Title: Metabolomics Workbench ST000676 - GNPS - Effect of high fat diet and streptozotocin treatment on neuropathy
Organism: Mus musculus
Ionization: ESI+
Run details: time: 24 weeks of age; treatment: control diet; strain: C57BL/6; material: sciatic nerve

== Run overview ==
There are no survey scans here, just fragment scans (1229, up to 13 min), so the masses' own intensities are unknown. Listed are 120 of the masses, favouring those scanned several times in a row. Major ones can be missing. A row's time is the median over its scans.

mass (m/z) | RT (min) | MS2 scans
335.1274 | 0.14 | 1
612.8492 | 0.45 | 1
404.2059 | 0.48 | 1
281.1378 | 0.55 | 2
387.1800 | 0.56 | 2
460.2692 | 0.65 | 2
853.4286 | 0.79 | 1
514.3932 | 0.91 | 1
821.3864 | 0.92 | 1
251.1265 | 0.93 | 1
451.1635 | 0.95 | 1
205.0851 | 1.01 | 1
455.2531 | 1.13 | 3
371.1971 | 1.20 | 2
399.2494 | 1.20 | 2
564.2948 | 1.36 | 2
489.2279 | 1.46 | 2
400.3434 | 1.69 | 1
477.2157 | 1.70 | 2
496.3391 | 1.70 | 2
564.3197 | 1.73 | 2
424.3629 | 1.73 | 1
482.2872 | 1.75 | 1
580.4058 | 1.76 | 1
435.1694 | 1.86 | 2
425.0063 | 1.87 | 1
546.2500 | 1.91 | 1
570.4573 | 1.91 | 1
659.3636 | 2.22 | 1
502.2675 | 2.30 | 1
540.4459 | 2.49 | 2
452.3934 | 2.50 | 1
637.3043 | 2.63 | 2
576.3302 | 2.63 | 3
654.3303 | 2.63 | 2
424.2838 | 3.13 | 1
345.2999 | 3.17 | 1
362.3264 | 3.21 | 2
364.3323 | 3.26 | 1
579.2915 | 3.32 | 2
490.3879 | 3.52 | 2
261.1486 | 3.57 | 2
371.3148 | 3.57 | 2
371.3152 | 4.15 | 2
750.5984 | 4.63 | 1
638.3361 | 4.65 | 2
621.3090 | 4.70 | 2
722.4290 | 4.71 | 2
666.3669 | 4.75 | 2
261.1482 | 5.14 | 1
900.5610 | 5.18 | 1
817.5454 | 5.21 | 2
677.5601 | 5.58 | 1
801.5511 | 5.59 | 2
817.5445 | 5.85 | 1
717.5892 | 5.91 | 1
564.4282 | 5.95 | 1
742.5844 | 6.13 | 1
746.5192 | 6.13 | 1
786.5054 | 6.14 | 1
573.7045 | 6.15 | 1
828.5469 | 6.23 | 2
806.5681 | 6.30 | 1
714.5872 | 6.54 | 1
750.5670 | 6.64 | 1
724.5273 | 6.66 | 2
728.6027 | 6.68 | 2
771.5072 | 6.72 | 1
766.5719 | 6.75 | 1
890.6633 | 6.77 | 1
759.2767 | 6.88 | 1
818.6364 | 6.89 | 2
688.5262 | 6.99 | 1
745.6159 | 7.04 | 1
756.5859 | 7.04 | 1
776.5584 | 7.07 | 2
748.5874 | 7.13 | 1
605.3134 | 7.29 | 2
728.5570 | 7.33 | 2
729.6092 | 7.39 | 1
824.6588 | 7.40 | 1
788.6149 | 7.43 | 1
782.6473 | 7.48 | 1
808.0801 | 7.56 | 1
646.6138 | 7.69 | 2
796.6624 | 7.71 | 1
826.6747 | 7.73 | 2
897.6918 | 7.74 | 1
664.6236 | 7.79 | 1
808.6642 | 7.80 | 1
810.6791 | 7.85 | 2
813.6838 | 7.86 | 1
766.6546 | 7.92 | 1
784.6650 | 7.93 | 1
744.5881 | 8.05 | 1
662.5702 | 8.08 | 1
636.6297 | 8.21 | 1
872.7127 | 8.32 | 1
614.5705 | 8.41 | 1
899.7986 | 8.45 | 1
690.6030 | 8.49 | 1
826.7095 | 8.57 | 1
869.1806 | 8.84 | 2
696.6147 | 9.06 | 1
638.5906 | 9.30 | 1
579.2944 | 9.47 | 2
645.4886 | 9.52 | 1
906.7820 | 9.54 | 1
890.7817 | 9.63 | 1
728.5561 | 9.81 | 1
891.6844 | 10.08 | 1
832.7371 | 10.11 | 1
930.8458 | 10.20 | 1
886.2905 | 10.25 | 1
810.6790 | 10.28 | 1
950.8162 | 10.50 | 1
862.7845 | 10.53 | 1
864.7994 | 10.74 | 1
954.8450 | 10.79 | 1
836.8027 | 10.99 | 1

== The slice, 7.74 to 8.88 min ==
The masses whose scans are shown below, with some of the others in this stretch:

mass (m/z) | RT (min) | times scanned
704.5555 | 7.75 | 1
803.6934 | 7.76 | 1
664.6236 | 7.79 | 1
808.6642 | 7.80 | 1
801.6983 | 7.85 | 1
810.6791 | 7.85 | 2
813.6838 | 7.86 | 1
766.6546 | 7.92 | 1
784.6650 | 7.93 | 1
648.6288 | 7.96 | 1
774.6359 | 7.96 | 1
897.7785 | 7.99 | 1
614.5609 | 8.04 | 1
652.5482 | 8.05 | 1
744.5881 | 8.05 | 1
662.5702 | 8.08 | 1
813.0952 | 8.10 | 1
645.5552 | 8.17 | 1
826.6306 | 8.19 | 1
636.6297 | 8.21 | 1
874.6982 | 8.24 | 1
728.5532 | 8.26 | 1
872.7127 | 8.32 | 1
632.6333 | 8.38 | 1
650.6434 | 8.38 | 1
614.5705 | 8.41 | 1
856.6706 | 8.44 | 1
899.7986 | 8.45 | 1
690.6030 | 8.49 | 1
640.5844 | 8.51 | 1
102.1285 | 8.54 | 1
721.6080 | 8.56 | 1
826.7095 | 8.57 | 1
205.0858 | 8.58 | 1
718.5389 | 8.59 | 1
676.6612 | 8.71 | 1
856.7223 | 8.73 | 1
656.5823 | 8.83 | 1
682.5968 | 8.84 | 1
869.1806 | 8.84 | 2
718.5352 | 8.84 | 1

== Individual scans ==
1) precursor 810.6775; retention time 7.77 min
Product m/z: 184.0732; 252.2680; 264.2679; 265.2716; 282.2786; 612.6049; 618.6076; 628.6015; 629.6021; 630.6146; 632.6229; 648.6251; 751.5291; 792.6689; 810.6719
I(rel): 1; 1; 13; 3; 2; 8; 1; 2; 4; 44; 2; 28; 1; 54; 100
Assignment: Tentative: HexCer 18:1;O2/24:1 (C48H91NO8, [M+H]+). Belongs to hexosylceramide.
Peak formulas, by exact mass: 810.6719 C48H92NO8+ (precursor) | 792.6689 C48H90NO7+ | 630.6146 C42H80NO2+ | 612.6049 C42H78NO+ | 282.2786 C18H36NO+ | 264.2679 C18H34N+ | 252.2680 C17H34N+

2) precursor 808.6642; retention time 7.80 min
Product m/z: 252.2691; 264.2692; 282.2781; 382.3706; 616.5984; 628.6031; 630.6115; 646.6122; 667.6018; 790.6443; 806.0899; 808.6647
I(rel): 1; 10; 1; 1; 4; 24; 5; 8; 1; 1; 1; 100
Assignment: The fragments point to hexosylceramide: HexCer 18:1;O2/24:2, C48H89NO8, [M+H]+.
Peak formulas, by exact mass: 808.6647 C48H90NO8+ (precursor) | 646.6122 C42H80NO3+ | 630.6115 C46H78+• | 628.6031 C42H78NO2+ | 616.5984 C41H78NO2+ | 282.2781 C18H36NO+ | 264.2692 C18H34N+ | 252.2691 C17H34N+

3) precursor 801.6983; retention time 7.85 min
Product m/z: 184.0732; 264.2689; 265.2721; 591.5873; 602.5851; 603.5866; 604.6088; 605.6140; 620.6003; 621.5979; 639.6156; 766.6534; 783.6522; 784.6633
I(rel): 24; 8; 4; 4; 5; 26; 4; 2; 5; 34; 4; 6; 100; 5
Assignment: Best ion formula, uncertain: C46H93N2O8+. Another ion of the same compound would help confirm this. Estimated probability 0.67.
Peak formulas, by exact mass: 784.6633 C46H90NO8+ | 766.6534 C46H88NO7+ | 621.5979 C44H77O+ | 591.5873 C43H75+ | 264.2689 C18H34N+

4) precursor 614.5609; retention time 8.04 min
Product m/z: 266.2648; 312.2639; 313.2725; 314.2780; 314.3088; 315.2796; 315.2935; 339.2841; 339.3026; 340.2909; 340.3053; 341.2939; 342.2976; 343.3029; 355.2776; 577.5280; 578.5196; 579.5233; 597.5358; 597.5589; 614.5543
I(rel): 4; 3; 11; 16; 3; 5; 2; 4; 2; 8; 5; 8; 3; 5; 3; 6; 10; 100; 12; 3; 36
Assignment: Best ion formula, uncertain: C37H74NO5+. What was isolated is the M+2 isotope of that ion. Estimated probability 0.78.

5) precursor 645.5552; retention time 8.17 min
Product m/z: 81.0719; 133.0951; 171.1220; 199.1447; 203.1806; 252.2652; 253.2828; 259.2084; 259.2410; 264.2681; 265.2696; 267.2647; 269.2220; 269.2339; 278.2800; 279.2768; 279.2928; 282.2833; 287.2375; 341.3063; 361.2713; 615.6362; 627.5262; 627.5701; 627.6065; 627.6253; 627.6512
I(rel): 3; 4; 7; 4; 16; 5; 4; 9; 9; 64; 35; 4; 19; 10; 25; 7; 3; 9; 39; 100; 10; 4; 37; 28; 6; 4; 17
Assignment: Best ion formula, uncertain: C40H73N2O4+. Estimated probability 0.54.
Chance of each structure for C40H69NO4 [M+NH4]+: 0.40 CCCCCC=CCC=CCC=CCC=CCCCC(=O)OCC(NC(C)=O)C(O)C=CCCCCCCCCCCCCC | 0.60 something else
Peak formulas, by exact mass: 627.5262 C40H69NO4+• | 361.2713 C23H37O3+ | 341.3063 C21H41O3+ | 287.2375 C20H31O+ | 269.2220 C15H29N2O2+ | 264.2681 C18H34N+ | 259.2410 C19H31+ | 203.1806 C15H23+

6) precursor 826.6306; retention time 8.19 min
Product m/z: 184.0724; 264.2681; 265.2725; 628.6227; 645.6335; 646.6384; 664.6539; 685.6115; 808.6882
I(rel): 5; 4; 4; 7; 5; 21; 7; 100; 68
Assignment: The ion is C47H89NO8P+. Estimated probability 0.91. Class: Glycerophospholipids.
Peak formulas, by exact mass: 685.6115 C45H81O4+ | 628.6227 C39H82NO4+ | 264.2681 C18H34N+ | 184.0724 C5H15NO4P+

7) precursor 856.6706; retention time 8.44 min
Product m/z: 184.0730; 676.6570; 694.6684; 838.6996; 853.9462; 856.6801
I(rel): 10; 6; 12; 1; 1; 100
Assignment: Likely formula C49H94NO8P ([M+H]+, ion C49H95NO8P+). Estimated probability 0.73.
Peak formulas, by exact mass: 856.6801 C49H95NO8P+ (precursor) | 694.6684 C44H88NO4+ | 676.6570 C44H86NO3+ | 184.0730 C5H15NO4P+

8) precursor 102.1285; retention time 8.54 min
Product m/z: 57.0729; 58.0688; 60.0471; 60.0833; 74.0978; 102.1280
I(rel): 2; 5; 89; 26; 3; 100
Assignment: Best ion formula, uncertain: C6H16N+.

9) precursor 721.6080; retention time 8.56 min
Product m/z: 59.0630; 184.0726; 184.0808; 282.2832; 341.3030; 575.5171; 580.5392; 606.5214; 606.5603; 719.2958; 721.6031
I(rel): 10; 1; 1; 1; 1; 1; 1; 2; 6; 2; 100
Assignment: The ion is C43H81N2O6+. Another ion of the same compound would help confirm this.

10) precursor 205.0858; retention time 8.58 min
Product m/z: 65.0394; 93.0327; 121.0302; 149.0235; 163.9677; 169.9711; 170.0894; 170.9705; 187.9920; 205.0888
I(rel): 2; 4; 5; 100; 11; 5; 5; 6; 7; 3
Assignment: [M+H-H2O]+ of C12H14O4; probably Monobutyl phthalate, CCCCOC(=O)c1ccccc1C(=O)O or a near isomer. Estimated probability 0.83. Class: Benzene and substituted derivatives.
Chance of each structure for C12H14O4 [M+H-H2O]+: 0.39 Monobutyl phthalate, CCCCOC(=O)c1ccccc1C(=O)O | 0.61 something else
Peak formulas, by exact mass: 149.0235 C8H5O3+ | 93.0327 C6H5O+

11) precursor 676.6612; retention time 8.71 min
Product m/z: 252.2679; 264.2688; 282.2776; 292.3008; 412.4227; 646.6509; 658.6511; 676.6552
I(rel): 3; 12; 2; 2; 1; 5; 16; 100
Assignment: The fragments point to ceramide: Cer 18:1;O2/26:1, C44H85NO3, [M+H]+.
Peak formulas, by exact mass: 676.6552 C44H86NO3+ (precursor) | 658.6511 C44H84NO2+ | 646.6509 C43H84NO2+ | 292.3008 C20H38N+ | 282.2776 C18H36NO+ | 264.2688 C18H34N+ | 252.2679 C17H34N+

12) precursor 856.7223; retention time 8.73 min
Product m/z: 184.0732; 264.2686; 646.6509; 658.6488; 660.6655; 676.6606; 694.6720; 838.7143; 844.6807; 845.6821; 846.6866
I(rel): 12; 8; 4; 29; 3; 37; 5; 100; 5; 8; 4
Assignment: A weak lead: HexCer 44:1;O3, C50H97NO9, [M+H]+. Estimated probability 0.50.
Peak formulas, by exact mass: 838.7143 C50H96NO8+ | 694.6720 C44H88NO4+ | 676.6606 C44H86NO3+ | 658.6488 C44H84NO2+ | 646.6509 C43H84NO2+ | 264.2686 C18H34N+

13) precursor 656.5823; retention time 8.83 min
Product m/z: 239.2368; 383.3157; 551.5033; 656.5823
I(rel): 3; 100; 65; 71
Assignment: Likely formula C39H74O6 ([M+NH4]+, ion C39H78NO6+). Estimated probability 0.99. Class: Glycerolipids.
Peak formulas, by exact mass: 656.5823 C39H78NO6+ (precursor) | 551.5033 C35H67O4+ | 383.3157 C23H43O4+

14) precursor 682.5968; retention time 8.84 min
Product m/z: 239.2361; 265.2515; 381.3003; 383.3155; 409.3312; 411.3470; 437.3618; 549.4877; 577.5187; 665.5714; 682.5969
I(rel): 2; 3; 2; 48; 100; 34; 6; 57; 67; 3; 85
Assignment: Level 3: TG 38:1 | C41H76O6 | [M+NH4]+. Only the total of carbons and double bonds is known.
Peak formulas, by exact mass: 682.5969 C41H80NO6+ (precursor) | 577.5187 C37H69O4+ | 549.4877 C35H65O4+ | 437.3618 C27H49O4+ | 411.3470 C25H47O4+ | 409.3312 C25H45O4+ | 383.3155 C23H43O4+

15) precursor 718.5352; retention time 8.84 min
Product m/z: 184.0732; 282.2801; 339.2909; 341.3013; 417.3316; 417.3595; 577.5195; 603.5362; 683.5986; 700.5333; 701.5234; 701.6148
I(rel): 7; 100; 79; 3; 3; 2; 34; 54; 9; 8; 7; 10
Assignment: The ion is C39H77NO8P+. Estimated probability 0.97. Class: Glycerophospholipids.
Peak formulas, by exact mass: 577.5195 C37H69O4+ | 339.2909 C21H39O3+ | 282.2801 C18H36NO+ | 184.0732 C5H15NO4P+

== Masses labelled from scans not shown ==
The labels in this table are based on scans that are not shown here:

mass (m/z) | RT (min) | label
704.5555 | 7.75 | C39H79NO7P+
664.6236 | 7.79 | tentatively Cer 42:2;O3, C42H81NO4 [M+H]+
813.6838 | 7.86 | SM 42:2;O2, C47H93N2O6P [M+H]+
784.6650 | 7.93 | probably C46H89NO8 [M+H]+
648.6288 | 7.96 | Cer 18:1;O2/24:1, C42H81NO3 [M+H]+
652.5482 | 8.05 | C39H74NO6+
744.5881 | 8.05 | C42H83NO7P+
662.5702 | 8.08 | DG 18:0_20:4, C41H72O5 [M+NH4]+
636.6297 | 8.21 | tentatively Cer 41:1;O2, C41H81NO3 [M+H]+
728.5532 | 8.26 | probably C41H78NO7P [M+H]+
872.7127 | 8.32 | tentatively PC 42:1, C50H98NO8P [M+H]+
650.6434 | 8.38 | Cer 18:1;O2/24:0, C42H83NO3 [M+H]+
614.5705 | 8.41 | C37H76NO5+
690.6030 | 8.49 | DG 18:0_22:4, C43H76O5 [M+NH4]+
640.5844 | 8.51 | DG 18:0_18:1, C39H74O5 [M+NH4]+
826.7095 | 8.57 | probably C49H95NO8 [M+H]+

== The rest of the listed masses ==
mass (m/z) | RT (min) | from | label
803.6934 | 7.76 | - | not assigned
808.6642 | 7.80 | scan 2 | HexCer 18:1;O2/24:2, C48H89NO8 [M+H]+
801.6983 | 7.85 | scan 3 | tentatively C46H93N2O8+
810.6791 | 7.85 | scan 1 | tentatively HexCer 18:1;O2/24:1 or an isomer, C48H91NO8 [M+H]+
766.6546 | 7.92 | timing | probably [M+H-H2O]+ of the molecule that gives 784.6650 (C46H89NO8)
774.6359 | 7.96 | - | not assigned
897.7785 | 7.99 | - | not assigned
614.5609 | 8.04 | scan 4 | perhaps an isotope peak of C37H74NO5+
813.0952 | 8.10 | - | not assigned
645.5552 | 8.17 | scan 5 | tentatively C40H73N2O4+
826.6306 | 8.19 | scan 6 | C47H89NO8P+
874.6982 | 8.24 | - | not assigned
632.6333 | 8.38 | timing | probably [M+H-H2O]+ of the molecule that gives 650.6434 (Cer 18:1;O2/24:0)
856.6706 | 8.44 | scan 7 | probably C49H94NO8P [M+H]+
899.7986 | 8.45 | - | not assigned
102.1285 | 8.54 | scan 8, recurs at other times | tentatively C6H16N+ (perhaps background, or a peak's tail)
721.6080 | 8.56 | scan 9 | probably C43H81N2O6+
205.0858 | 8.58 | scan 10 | likely Monobutyl phthalate or an isomer, C12H14O4 [M+H-H2O]+, usually a lab contaminant
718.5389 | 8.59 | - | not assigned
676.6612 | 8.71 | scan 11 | Cer 18:1;O2/26:1, C44H85NO3 [M+H]+
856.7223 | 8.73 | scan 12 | tentatively HexCer 44:1;O3, C50H97NO9 [M+H]+
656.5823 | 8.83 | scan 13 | probably C39H74O6 [M+NH4]+
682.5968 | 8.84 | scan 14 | TG 38:1, C41H76O6 [M+NH4]+
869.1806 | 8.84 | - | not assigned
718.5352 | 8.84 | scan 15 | C39H77NO8P+

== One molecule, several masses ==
- At 7.93 min, 2 masses probably come from one molecule, C46H89NO8: 784.6650 [M+H]+ and 766.6546 [M+H-H2O]+.
- At 8.38 min, 2 masses probably come from one molecule, Cer 18:1;O2/24:0 (C42H83NO3): 650.6434 [M+H]+ and 632.6333 [M+H-H2O]+.